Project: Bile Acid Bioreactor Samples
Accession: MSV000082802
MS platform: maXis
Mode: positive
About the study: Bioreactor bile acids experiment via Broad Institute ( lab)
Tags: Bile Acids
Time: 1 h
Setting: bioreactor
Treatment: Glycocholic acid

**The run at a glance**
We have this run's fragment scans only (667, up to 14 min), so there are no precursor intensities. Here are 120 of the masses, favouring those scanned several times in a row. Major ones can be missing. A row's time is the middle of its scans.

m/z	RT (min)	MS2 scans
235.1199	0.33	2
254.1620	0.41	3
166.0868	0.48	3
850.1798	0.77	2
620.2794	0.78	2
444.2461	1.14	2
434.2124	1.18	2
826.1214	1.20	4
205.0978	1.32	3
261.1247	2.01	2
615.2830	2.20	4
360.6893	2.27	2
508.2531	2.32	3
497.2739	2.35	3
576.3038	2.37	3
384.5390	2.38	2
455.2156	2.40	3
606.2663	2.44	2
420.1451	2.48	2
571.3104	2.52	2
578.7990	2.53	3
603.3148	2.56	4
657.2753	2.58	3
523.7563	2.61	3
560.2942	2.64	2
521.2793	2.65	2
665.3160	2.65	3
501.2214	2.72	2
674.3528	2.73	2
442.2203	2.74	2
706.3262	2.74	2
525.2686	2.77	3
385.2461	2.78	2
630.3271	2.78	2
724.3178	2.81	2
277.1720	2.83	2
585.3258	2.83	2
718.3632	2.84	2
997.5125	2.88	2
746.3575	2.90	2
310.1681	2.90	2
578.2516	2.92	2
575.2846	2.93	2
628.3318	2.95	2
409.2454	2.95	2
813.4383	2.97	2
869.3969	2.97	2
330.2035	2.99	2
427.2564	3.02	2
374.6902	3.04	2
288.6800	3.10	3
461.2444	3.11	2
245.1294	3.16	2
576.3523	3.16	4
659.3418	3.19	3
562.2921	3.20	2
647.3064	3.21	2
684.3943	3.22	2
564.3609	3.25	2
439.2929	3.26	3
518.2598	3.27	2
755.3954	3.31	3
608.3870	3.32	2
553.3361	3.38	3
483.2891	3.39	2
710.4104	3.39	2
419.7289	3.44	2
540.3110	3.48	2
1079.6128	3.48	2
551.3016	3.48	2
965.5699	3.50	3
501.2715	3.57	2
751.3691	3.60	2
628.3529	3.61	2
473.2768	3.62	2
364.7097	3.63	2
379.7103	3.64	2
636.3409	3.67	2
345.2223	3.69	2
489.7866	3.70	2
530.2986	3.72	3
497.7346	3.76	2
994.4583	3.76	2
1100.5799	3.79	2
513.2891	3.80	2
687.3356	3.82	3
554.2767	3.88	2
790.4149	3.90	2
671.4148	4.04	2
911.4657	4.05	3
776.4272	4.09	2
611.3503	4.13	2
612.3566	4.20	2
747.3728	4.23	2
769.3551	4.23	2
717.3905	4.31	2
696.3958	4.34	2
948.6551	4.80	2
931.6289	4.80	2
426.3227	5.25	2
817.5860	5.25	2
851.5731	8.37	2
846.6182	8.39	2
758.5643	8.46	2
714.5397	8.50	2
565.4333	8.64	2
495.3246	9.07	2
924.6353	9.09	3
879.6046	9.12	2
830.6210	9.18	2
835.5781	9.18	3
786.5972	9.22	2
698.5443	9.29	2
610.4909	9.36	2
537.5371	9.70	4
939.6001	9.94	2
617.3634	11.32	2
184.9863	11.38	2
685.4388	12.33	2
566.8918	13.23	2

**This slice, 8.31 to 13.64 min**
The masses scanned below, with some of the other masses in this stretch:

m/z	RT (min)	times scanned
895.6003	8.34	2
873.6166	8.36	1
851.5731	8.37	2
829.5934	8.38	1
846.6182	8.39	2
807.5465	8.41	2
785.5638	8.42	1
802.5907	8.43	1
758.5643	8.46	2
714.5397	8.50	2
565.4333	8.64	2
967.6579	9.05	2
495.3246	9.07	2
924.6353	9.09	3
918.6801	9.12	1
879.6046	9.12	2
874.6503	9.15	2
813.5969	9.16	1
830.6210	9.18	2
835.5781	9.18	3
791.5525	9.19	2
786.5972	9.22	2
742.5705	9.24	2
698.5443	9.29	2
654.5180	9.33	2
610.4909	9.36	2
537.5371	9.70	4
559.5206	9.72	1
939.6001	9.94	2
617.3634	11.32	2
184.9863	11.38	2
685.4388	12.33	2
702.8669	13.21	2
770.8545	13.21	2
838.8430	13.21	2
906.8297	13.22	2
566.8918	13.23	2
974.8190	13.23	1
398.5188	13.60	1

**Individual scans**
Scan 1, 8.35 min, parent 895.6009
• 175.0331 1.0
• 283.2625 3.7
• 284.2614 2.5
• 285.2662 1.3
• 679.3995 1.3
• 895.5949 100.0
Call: Ion formula probably C44H88NaO16+. This scan alone may not settle the call.

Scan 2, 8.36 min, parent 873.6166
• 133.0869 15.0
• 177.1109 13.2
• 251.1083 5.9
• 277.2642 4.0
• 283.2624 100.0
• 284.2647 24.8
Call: Tentatively CCCCCCCCCCCCCCCC(=O)OCCOCCOCCOCCOCCOCCOCCOCCOCCOCCOCCOCCOCCOCCO or a related isomer (C44H88O16, [M+H]+).
Annotated peaks: 133.0869 C6H13O3+; 177.1109 C8H17O4+; 251.1083 C17H15O2+; 283.2624 C18H35O2+

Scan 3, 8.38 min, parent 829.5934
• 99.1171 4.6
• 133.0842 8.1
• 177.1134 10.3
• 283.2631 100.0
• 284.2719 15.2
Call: Tentatively CCCCCCCCCCCCCCCC(=O)OCCOCCOCCOCCOCCOCCOCCOCCOCCOCCOCCOCCOCCO or a related isomer (C42H84O15, [M+H]+).
Annotated peaks: 99.1171 C7H15+; 133.0842 C6H13O3+; 177.1134 C8H17O4+; 283.2631 C18H35O2+

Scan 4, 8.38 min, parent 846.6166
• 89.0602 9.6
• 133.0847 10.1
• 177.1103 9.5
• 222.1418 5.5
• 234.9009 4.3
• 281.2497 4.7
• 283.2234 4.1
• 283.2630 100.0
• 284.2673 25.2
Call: Comes out with scan 3, and the two masses fit one molecule, C42H84O15, as [M+H]+ there and [M+NH4]+ here. [M+NH4]+ of C42H84O15; probably CCCCCCCCCCCCCCCC(=O)OCCOCCOCCOCCOCCOCCOCCOCCOCCOCCOCCOCCOCCO or a near isomer.
Annotated peaks: 89.0602 C4H9O2+; 133.0847 C6H13O3+; 177.1103 C8H17O4+; 281.2497 C18H33O2+; 283.2234 C17H31O3+; 283.2630 C18H35O2+

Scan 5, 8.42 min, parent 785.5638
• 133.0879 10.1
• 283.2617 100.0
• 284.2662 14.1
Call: Tentatively CCCCCCCCCCCCCCCC(=O)OCCOCCOCCOCCOCCOCCOCCOCCOCCOCCOCCOCCO or a related isomer (C40H80O14, [M+H]+).
Annotated peaks: 283.2617 C18H35O2+

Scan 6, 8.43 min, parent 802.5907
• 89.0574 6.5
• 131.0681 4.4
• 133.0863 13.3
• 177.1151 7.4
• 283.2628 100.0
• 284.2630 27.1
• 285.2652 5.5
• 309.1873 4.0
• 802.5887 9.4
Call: Elutes with scan 5, and together they fit one molecule, C40H80O14, as [M+H]+ there and [M+NH4]+ here. [M+NH4]+ of C40H80O14; probably CCCCCCCCCCCCCCCC(=O)OCCOCCOCCOCCOCCOCCOCCOCCOCCOCCOCCOCCO or a near isomer. Class: Fatty Acyls.
Annotated peaks: 133.0863 C6H13O3+; 283.2628 C18H35O2+; 802.5887 precursor

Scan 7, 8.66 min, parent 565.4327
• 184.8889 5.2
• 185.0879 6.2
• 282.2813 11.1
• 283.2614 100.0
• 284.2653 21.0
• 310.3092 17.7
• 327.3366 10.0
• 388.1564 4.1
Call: [M+H]+ of C30H60O9; probably CCCCCCCCCCCCCCCC(=O)OCCOCCOCCOCCOCCOCCOCCO or a near isomer.
Annotated peaks: 283.2614 C18H35O2+

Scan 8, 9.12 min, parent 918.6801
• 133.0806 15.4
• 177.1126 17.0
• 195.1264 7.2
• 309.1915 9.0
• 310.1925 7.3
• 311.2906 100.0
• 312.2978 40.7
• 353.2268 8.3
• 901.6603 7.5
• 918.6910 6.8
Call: Ion formula probably C46H96NO16+. This scan alone may not settle the call. Much of the strong signal is not assigned to this ion.

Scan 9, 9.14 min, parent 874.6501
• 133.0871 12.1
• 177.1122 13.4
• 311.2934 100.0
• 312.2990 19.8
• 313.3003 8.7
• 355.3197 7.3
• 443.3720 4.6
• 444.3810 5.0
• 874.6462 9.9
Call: Likely formula C44H88O15 ([M+NH4]+, ion C44H92NO15+). This scan alone may not settle the call.
Annotated peaks: 133.0871 C6H13O3+; 177.1122 C8H17O4+; 311.2934 C20H39O2+; 355.3197 C22H43O3+; 444.3810 C29H50NO2+; 874.6462 precursor
Structure candidates for C44H88O15 [M+NH4]+, most likely first: CCCCCCCCCCCCCCCCCC(=O)OCCOCCOCCOCCOCCOCCOCCOCCOCCOCCOCCOCCOCCO (in silico) 16%; something else 84%

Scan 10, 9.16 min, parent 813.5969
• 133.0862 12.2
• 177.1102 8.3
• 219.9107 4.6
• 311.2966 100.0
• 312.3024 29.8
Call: Tentatively CCCCCCCCCCCCCCCCCC(=O)OCCOCCOCCOCCOCCOCCOCCOCCOCCOCCOCCOCCO or a related isomer (C42H84O14, [M+H]+). Class: Fatty Acyls.
Annotated peaks: 133.0862 C6H13O3+; 177.1102 C8H17O4+; 311.2966 C20H39O2+

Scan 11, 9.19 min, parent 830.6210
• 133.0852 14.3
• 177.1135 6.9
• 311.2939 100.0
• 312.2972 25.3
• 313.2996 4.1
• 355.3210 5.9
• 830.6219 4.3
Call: Comes out with scan 10, and the two masses fit one molecule, C42H84O14, as [M+H]+ there and [M+NH4]+ here. [M+NH4]+ of C42H84O14; probably CCCCCCCCCCCCCCCCCC(=O)OCCOCCOCCOCCOCCOCCOCCOCCOCCOCCOCCOCCO or a near isomer. Class: Fatty Acyls.
Annotated peaks: 133.0852 C6H13O3+; 177.1135 C8H17O4+; 311.2939 C20H39O2+; 355.3210 C22H43O3+; 830.6219 precursor

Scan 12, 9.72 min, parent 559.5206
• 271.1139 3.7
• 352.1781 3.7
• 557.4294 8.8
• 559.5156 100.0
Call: Composition C34H68N2NaO2+; not identified further. This ion alone may not settle the call.

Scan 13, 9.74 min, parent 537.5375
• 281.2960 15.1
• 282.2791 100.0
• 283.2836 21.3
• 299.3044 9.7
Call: Tentatively N-[2-(hexadecanoylamino)ethyl]hexadecanamide, CCCCCCCCCCCCCCCC(=O)NCCNC(=O)CCCCCCCCCCCCCCC or a related isomer (C34H68N2O2, [M+H]+).
Annotated peaks: 281.2960 C18H37N2+; 282.2791 C18H36NO+; 299.3044 C18H39N2O+

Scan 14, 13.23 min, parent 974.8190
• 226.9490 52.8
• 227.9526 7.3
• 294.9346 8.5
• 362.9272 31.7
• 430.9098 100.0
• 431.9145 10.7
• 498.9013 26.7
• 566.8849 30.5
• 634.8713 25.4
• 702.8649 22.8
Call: Reads as salt cluster ion.

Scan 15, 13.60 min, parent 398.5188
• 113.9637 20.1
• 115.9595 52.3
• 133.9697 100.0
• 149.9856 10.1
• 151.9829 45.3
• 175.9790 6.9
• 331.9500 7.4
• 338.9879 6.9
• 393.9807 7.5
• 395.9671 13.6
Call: Reads as inorganic or metal-containing ion.

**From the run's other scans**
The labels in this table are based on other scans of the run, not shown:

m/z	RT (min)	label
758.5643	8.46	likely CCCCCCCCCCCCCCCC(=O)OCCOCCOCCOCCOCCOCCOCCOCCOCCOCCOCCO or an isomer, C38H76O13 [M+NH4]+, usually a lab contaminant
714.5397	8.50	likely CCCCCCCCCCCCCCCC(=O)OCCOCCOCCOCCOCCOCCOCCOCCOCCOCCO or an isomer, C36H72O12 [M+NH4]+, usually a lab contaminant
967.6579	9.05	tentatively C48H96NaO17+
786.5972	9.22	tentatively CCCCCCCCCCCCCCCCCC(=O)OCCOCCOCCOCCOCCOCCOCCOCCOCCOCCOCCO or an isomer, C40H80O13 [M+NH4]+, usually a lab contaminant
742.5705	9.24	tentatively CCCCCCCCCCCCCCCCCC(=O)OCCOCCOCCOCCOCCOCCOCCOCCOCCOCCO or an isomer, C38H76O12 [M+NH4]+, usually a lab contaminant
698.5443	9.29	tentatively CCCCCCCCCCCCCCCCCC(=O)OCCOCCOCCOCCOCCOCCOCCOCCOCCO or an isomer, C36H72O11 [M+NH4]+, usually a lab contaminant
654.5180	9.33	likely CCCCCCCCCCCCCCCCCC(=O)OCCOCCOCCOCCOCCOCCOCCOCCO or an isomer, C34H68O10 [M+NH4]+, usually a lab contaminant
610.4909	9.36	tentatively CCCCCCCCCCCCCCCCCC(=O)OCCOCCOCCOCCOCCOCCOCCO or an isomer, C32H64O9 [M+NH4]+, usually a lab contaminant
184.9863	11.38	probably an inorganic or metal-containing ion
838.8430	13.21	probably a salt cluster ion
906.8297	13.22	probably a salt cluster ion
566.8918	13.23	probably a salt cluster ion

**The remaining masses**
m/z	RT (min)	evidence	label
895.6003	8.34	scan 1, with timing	probably [M+Na]+ of the molecule that gives 873.6166 (C44H88O16), usually a lab contaminant
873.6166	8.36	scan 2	tentatively CCCCCCCCCCCCCCCC(=O)OCCOCCOCCOCCOCCOCCOCCOCCOCCOCCOCCOCCOCCOCCO or an isomer, C44H88O16 [M+H]+, usually a lab contaminant
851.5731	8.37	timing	probably [M+Na]+ of the molecule that gives 846.6182 (C42H84O15), usually a lab contaminant
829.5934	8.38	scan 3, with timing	probably [M+H]+ of the molecule that gives 846.6182 (C42H84O15), usually a lab contaminant
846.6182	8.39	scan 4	likely CCCCCCCCCCCCCCCC(=O)OCCOCCOCCOCCOCCOCCOCCOCCOCCOCCOCCOCCOCCO or an isomer, C42H84O15 [M+NH4]+, usually a lab contaminant
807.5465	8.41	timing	probably [M+Na]+ of the molecule that gives 802.5907 (C40H80O14), usually a lab contaminant
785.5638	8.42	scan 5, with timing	probably [M+H]+ of the molecule that gives 802.5907 (C40H80O14), usually a lab contaminant
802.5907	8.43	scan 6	likely CCCCCCCCCCCCCCCC(=O)OCCOCCOCCOCCOCCOCCOCCOCCOCCOCCOCCOCCO or an isomer, C40H80O14 [M+NH4]+, usually a lab contaminant
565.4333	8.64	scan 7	likely CCCCCCCCCCCCCCCC(=O)OCCOCCOCCOCCOCCOCCOCCO or an isomer, C30H60O9 [M+H]+, usually a lab contaminant
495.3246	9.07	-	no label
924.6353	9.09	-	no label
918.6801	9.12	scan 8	tentatively C46H96NO16+ (the spectrum may be mixed), in a PEG-type series, so probably a contaminant
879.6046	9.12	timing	probably [M+Na]+ of the molecule that gives 874.6503 (C44H88O15), in a PEG-type series, so probably a contaminant
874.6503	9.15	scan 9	probably C44H88O15 [M+NH4]+, in a PEG-type series, so probably a contaminant
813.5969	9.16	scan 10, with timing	probably [M+H]+ of the molecule that gives 830.6210 (C42H84O14), usually a lab contaminant
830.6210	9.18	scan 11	likely CCCCCCCCCCCCCCCCCC(=O)OCCOCCOCCOCCOCCOCCOCCOCCOCCOCCOCCOCCO or an isomer, C42H84O14 [M+NH4]+, usually a lab contaminant
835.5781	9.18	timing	probably [M+Na]+ of the molecule that gives 830.6210 (C42H84O14), usually a lab contaminant
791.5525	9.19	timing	probably [M+Na]+ of the molecule that gives 786.5972 (C40H80O13), usually a lab contaminant
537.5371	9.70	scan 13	tentatively N-[2-(hexadecanoylamino)ethyl]hexadecanamide or an isomer, C34H68N2O2 [M+H]+, usually a lab contaminant
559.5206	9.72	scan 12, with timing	probably [M+Na]+ of the molecule that gives 537.5371 (tentatively N-[2-(hexadecanoylamino)ethyl]hexadecanamide or an isomer), usually a lab contaminant
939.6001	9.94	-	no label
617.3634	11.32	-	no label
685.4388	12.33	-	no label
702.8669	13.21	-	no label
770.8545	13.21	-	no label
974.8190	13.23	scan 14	probably a salt cluster ion
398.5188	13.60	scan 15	probably an inorganic or metal-containing ion

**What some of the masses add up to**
- At 8.36 min, 2 masses probably come from one molecule, tentatively CCCCCCCCCCCCCCCC(=O)OCCOCCOCCOCCOCCOCCOCCOCCOCCOCCOCCOCCOCCOCCO or an isomer (C44H88O16), usually a lab contaminant: 873.6166 [M+H]+ and 895.6003 [M+Na]+.
- At 8.39 min, 3 masses probably come from one molecule, likely CCCCCCCCCCCCCCCC(=O)OCCOCCOCCOCCOCCOCCOCCOCCOCCOCCOCCOCCOCCO or an isomer (C42H84O15), usually a lab contaminant: 846.6182 [M+NH4]+, 829.5934 [M+H]+ and 851.5731 [M+Na]+.
- At 8.43 min, 3 masses probably come from one molecule, likely CCCCCCCCCCCCCCCC(=O)OCCOCCOCCOCCOCCOCCOCCOCCOCCOCCOCCOCCO or an isomer (C40H80O14), usually a lab contaminant: 802.5907 [M+NH4]+, 785.5638 [M+H]+ and 807.5465 [M+Na]+.
- At 9.15 min, 2 masses probably come from one molecule, C44H88O15, in a PEG-type series, so probably a contaminant: 874.6503 [M+NH4]+ and 879.6046 [M+Na]+.
- At 9.18 min, 3 masses probably come from one molecule, likely CCCCCCCCCCCCCCCCCC(=O)OCCOCCOCCOCCOCCOCCOCCOCCOCCOCCOCCOCCO or an isomer (C42H84O14), usually a lab contaminant: 830.6210 [M+NH4]+, 813.5969 [M+H]+ and 835.5781 [M+Na]+.
- At 9.22 min, 2 masses probably come from one molecule, tentatively CCCCCCCCCCCCCCCCCC(=O)OCCOCCOCCOCCOCCOCCOCCOCCOCCOCCOCCO or an isomer (C40H80O13), usually a lab contaminant: 786.5972 [M+NH4]+ and 791.5525 [M+Na]+.
- At 9.70 min, 2 masses probably come from one molecule, tentatively N-[2-(hexadecanoylamino)ethyl]hexadecanamide or an isomer (C34H68N2O2), usually a lab contaminant: 537.5371 [M+H]+ and 559.5206 [M+Na]+.